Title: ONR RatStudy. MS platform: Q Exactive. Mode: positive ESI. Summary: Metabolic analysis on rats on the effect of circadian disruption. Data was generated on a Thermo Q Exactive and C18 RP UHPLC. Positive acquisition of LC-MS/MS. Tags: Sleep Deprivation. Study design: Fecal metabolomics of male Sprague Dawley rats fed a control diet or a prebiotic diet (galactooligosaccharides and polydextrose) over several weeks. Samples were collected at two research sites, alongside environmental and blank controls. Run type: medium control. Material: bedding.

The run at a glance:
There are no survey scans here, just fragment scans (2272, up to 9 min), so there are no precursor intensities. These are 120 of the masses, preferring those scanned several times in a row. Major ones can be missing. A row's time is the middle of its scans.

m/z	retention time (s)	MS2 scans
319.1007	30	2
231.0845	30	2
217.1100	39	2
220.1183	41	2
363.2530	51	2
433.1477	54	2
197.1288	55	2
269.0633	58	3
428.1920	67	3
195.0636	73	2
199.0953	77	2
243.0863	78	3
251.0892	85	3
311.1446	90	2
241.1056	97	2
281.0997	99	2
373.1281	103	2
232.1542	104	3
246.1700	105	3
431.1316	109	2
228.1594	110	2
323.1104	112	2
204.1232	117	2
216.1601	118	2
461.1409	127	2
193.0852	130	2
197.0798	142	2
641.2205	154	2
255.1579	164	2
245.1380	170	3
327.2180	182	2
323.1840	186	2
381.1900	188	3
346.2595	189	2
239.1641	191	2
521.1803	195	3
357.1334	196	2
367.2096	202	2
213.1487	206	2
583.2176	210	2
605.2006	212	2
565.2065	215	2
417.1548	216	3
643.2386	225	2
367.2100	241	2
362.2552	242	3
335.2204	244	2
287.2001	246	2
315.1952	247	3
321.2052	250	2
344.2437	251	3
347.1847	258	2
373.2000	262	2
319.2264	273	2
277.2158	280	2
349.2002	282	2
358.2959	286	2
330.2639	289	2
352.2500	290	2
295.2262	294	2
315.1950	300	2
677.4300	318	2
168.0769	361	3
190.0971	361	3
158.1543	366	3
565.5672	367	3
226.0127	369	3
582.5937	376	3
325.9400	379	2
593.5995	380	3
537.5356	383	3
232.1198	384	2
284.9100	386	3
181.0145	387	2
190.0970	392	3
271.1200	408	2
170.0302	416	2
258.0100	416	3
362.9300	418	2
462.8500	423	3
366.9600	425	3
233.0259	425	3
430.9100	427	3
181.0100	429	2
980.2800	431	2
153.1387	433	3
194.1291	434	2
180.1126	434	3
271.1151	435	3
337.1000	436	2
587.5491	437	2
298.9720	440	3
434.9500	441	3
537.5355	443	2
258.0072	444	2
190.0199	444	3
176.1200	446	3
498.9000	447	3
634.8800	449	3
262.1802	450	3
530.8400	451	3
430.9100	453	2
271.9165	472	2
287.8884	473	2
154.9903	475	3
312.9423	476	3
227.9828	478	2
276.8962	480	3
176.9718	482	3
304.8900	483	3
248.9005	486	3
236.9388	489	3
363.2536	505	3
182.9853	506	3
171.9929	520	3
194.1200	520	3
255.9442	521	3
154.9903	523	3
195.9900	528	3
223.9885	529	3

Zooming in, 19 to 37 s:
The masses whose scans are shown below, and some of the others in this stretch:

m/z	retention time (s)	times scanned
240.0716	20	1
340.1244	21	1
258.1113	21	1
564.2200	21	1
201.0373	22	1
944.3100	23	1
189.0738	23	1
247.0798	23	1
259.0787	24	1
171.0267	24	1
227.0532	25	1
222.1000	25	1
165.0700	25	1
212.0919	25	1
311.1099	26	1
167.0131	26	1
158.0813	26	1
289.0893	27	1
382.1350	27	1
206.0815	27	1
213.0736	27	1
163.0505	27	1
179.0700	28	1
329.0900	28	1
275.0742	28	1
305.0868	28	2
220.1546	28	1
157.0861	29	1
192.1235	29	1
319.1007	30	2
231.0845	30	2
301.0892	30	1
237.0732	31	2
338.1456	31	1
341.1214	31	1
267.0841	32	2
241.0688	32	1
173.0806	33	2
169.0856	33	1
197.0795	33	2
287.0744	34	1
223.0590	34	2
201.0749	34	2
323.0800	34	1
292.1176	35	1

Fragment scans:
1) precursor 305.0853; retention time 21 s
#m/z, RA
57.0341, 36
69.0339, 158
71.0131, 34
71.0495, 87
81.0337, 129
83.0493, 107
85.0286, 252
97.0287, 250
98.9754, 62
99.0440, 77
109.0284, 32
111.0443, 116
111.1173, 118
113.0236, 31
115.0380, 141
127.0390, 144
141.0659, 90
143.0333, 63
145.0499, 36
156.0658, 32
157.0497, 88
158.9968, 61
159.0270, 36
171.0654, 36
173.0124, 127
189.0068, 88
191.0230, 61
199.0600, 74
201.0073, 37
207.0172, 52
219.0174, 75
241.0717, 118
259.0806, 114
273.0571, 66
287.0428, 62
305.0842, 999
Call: Ion formula probably C10H18NaO9+. This scan alone may not settle the call. Estimated probability 0.73.
Assigned peaks: 305.0842: precursor; 273.0571: C9H14NaO8+ (CH4O lost); 259.0806: C9H16NaO7+ (CH2O2 lost); 199.0600: C9H11O5+; 171.0654: C8H11O4+; 159.0270: C4H8NaO5+; 157.0497: C7H9O4+; 145.0499: C6H9O4+; 143.0333: C6H7O4+; 127.0390: C6H7O3+; 113.0236: C5H5O3+; 111.0443: C6H7O2+; 109.0284: C6H5O2+; 99.0440: C5H7O2+; 97.0287: C5H5O2+; 85.0286: C4H5O2+; 83.0493: C5H7O+; 81.0337: C5H5O+; 71.0495: C4H7O+; 71.0131: C3H3O2+; 69.0339: C4H5O+; 57.0341: C3H5O+

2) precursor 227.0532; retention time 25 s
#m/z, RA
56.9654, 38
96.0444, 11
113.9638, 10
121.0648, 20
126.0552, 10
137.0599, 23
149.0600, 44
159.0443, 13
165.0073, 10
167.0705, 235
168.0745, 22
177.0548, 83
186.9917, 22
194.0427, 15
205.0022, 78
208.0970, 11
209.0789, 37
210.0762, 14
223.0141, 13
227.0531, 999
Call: Ion formula probably C8H12NaO6+. This ion alone may not settle the call.

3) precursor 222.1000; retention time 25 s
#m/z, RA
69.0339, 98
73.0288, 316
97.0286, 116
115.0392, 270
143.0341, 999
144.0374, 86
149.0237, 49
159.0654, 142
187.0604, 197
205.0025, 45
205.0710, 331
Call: Ion formula C8H16NO6+; adduct and structure open. Estimated probability 0.91.
Assigned peaks: 205.0710: C8H13O6+ (NH3 lost); 187.0604: C8H11O5+ (H2O + NH3 lost); 159.0654: C7H11O4+ (CH5NO2 lost); 143.0341: C6H7O4+; 115.0392: C5H7O3+; 97.0286: C5H5O2+; 73.0288: C3H5O2+; 69.0339: C4H5O+

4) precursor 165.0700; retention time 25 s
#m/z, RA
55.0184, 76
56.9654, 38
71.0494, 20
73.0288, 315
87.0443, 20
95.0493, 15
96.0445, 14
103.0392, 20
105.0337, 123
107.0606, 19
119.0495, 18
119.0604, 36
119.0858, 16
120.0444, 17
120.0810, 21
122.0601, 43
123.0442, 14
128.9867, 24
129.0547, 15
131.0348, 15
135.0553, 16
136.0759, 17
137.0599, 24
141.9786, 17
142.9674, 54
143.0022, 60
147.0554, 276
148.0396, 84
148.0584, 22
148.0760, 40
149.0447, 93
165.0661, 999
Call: Fragments with one fitting formula: 87.0443 C4H7O2+, 73.0288 C3H5O2+.

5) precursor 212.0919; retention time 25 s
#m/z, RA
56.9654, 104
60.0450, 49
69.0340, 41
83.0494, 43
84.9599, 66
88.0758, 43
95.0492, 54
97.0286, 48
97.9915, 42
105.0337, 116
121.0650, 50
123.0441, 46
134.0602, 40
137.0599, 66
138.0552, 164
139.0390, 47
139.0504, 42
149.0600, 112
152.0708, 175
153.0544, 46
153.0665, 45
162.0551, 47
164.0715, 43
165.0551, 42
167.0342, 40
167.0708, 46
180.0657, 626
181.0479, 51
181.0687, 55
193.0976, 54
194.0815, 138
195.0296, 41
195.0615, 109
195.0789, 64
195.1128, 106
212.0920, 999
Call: Ion formula C10H14NO4+; adduct and structure open. Estimated probability 0.97.
Assigned peaks: 212.0920: precursor; 194.0815: C10H12NO3+ (H2O lost); 180.0657: C9H10NO3+ (CH4O lost); 167.0708: C9H11O3+ (CH3NO lost); 167.0342: C8H7O4+ (C2H7N lost); 165.0551: C9H9O3+ (CH5NO lost); 164.0715: C9H10NO2+ (CH4O2 lost); 162.0551: C9H8NO2+; 153.0544: C8H9O3+ (C2H5NO lost); 152.0708: C8H10NO2+ (C2H4O2 lost); 149.0600: C9H9O2+ (CH5NO2 lost); 139.0390: C7H7O3+ (C3H7NO lost); 138.0552: C7H8NO2+ (C3H6O2 lost); 137.0599: C8H9O2+ (C2H5NO2 lost); 134.0602: C8H8NO+ (C2H6O3 lost); 123.0441: C7H7O2+ (C3H7NO2 lost); 121.0650: C8H9O+ (C2H5NO3 lost); 105.0337: C7H5O+; 97.0286: C5H5O2+; 95.0492: C6H7O+; 88.0758: C4H10NO+; 83.0494: C5H7O+; 69.0340: C4H5O+; 60.0450: C2H6NO+

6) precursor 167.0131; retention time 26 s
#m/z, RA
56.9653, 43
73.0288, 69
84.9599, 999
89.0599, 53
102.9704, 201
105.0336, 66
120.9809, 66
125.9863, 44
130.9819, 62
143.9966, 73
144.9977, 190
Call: Likely inorganic or metal-containing ion. Estimated probability 0.80.

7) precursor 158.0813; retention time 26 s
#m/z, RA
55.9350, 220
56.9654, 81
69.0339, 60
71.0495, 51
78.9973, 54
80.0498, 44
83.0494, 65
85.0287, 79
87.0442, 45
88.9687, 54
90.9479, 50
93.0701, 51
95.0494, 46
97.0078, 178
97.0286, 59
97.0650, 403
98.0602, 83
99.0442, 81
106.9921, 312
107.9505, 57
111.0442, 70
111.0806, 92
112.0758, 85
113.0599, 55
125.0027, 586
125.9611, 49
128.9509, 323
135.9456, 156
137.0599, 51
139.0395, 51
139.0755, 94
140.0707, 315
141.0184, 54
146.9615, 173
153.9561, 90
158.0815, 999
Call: Ion formula C7H12NO3+; adduct and structure open. Some main peaks are unassigned, so the spectrum may be mixed.

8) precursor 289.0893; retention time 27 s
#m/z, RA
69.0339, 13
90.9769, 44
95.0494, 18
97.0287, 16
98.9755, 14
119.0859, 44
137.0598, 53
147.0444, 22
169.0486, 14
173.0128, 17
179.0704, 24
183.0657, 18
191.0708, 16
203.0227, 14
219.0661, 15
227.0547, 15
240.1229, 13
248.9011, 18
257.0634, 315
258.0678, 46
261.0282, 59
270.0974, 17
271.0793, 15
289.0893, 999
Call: Mass differences fit CH4O to 257.0634. Fragments with one fitting formula: 119.0859 C9H11+.

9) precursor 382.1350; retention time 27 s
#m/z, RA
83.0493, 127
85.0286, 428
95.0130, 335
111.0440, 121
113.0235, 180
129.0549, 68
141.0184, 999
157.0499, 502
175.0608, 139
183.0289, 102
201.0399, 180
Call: Fragments with one fitting formula: 113.0235 C5H5O3+, 95.0130 C5H3O2+, 85.0286 C4H5O2+.

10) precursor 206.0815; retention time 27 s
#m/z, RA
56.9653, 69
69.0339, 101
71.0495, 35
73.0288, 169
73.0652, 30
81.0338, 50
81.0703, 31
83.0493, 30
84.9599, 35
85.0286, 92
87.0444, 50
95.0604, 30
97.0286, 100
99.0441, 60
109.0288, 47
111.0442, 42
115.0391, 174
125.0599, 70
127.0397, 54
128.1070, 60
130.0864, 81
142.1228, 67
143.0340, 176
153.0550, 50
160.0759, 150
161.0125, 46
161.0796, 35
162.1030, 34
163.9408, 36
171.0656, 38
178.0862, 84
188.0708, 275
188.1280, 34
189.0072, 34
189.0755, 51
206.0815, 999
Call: Ion formula probably C11H12NO3+. Estimated probability 0.90.
Assigned peaks: 206.0815: precursor; 188.0708: C11H10NO2+ (H2O lost); 178.0862: C10H12NO2+ (CO lost); 160.0759: C10H10NO+ (CH2O2 lost); 153.0550: C8H9O3+ (C3H3N lost); 127.0397: C6H7O3+ (C5H5N lost); 125.0599: C7H9O2+ (C4H3NO lost); 115.0391: C5H7O3+ (C6H5N lost); 111.0442: C6H7O2+ (C5H5NO lost); 109.0288: C6H5O2+ (C5H7NO lost); 99.0441: C5H7O2+; 97.0286: C5H5O2+; 87.0444: C4H7O2+; 85.0286: C4H5O2+; 83.0493: C5H7O+; 81.0703: C6H9+; 81.0338: C5H5O+; 73.0288: C3H5O2+; 71.0495: C4H7O+; 69.0339: C4H5O+

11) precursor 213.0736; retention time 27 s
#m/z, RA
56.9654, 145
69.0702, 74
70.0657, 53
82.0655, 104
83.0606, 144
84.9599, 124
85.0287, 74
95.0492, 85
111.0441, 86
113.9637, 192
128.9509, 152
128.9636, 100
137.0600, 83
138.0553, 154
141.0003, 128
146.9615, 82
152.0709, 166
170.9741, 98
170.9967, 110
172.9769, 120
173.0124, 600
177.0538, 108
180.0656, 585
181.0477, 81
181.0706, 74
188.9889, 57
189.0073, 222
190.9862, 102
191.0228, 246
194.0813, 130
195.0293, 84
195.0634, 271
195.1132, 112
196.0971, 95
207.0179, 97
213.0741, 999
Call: Mass differences fit H2O to 195.0634, CH4O to 181.0477, 2 H2O to 177.0538. Fragments with one fitting formula: 85.0287 C4H5O2+, 83.0606 C4H7N2+, 82.0655 C5H8N+, 70.0657 C4H8N+, 69.0702 C5H9+.

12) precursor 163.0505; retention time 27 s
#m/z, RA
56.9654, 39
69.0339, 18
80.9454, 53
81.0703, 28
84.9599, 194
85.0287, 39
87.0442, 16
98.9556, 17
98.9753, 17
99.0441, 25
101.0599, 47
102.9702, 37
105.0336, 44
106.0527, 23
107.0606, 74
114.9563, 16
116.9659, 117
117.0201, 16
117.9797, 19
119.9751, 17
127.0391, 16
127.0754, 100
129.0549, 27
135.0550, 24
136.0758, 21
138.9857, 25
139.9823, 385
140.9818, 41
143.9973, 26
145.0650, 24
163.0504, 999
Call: Fragments with one fitting formula: 107.0606 C6H7N2+, 85.0287 C4H5O2+, 81.0703 C6H9+.

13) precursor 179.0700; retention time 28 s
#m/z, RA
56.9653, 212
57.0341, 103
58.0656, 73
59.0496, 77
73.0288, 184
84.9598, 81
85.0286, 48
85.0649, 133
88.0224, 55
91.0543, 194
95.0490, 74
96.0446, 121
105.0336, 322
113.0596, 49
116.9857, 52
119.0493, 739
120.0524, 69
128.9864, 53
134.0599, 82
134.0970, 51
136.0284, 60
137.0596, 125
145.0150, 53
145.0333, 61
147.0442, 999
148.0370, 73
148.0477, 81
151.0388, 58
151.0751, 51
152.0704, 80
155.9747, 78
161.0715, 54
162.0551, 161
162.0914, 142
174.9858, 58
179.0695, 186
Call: [M+H]+ of C10H10O3; best candidate, uncertain: Methyl 4-hydroxycinnamate, COC(=O)C=Cc1ccc(O)cc1. Estimated probability 0.58.
Chance of each structure for C10H10O3 [M+H]+: 58% Methyl 4-hydroxycinnamate, COC(=O)C=Cc1ccc(O)cc1; 13% methyl 3-(oxepin-4-yl)prop-2-enoate, COC(=O)C=CC1=CC=COC=C1; 6% methyl (2E,4E)-5-(furan-3-yl)penta-2,4-dienoate, COC(=O)C=CC=Cc1ccoc1; 23% something else
Assigned peaks: 179.0695: precursor; 151.0751: C9H11O2+ (CO lost); 151.0388: C8H7O3+ (C2H4 lost); 147.0442: C9H7O2+ (CH4O lost); 137.0596: C8H9O2+ (C2H2O lost); 119.0493: C8H7O+ (C2H4O2 lost); 113.0596: C6H9O2+ (C4H2O lost); 105.0336: C7H5O+ (C3H6O2 lost); 95.0490: C6H7O+ (C4H4O2 lost); 91.0543: C7H7+ (C3H4O3 lost); 85.0286: C4H5O2+ (C6H6O lost); 73.0288: C3H5O2+; 59.0496: C3H7O+; 57.0341: C3H5O+

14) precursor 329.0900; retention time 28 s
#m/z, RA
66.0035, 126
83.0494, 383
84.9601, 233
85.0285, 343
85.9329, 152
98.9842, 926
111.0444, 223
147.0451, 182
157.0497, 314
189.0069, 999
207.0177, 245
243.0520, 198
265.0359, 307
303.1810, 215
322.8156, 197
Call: Fragments with one fitting formula: 85.0285 C4H5O2+. Ranked ion formulas (unconfirmed): C13H18N2O6P+, score 0.22; C14H18ClN2O5+, score 0.10.

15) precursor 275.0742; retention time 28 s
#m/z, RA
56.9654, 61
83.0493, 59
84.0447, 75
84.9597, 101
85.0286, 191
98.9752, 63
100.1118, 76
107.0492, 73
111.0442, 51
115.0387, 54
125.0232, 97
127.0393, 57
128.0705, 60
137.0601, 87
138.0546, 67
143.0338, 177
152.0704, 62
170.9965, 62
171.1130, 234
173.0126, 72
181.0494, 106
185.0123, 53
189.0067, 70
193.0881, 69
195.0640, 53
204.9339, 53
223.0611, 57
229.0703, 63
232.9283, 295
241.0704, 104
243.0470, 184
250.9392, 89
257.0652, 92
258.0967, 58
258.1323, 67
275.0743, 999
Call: Ion formula C10H12N4NaO4+; adduct and structure open. This scan alone may not settle the call.

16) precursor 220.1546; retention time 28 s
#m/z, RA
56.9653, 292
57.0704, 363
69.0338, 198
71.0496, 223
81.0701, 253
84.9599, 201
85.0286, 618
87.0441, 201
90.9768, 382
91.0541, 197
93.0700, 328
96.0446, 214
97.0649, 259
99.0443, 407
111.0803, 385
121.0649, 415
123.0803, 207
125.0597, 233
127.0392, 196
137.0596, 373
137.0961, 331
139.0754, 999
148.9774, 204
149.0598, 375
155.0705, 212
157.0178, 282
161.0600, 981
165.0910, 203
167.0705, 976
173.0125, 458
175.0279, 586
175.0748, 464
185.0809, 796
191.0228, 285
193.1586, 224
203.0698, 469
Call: Ion formula probably C10H22NO4+.

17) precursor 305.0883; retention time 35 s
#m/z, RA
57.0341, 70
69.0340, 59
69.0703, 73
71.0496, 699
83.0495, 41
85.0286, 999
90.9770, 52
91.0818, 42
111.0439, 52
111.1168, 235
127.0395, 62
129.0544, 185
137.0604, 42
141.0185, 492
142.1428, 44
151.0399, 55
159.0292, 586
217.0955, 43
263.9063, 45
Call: Likely formula C12H16O9 ([M+H]+, ion C12H17O9+). Estimated probability 0.82.
Assigned peaks: 159.0292: C6H7O5+; 151.0399: C8H7O3+; 141.0185: C6H5O4+; 137.0604: C8H9O2+; 129.0544: C6H9O3+; 127.0395: C6H7O3+; 111.1168: C8H15+; 111.0439: C6H7O2+; 85.0286: C4H5O2+; 83.0495: C5H7O+; 71.0496: C4H7O+; 69.0703: C5H9+; 69.0340: C4H5O+; 57.0341: C3H5O+

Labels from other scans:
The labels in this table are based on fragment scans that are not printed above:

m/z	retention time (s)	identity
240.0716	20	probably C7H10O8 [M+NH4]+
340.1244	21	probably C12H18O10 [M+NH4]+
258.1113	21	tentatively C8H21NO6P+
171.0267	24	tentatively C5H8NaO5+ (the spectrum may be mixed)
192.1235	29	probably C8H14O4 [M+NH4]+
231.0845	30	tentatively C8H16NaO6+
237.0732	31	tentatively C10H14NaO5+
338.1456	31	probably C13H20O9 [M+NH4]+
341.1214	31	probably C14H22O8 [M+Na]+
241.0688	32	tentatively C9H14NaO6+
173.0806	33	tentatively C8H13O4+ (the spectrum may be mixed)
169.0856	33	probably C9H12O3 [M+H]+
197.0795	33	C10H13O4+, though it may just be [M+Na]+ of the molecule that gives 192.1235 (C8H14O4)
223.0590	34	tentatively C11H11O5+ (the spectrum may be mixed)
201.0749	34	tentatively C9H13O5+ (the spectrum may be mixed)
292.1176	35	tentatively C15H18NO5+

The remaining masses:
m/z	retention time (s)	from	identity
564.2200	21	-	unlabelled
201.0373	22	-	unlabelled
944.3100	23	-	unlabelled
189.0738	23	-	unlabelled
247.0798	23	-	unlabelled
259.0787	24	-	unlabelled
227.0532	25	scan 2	tentatively C8H12NaO6+
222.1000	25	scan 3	C8H16NO6+
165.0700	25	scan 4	unlabelled
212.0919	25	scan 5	C10H14NO4+
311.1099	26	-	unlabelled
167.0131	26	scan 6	probably an inorganic or metal-containing ion
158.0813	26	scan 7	probably C7H12NO3+ (the spectrum may be mixed)
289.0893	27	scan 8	unlabelled
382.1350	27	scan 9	unlabelled
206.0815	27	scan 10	tentatively C11H12NO3+
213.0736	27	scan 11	unlabelled
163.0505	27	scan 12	unlabelled
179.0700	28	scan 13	tentatively Methyl 4-hydroxycinnamate, C10H10O3 [M+H]+
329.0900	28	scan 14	unlabelled
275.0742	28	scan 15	probably C10H12N4NaO4+
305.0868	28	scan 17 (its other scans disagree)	probably C12H16O9 [M+H]+
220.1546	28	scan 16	tentatively C10H22NO4+
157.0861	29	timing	probably [M+H-H2O]+ of the molecule that gives 192.1235 (C8H14O4)
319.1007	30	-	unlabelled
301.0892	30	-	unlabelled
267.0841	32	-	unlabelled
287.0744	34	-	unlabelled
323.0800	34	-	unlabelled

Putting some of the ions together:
- At 29 s, 2 masses probably come from one molecule, C8H14O4: 192.1235 [M+NH4]+ and 157.0861 [M+H-H2O]+.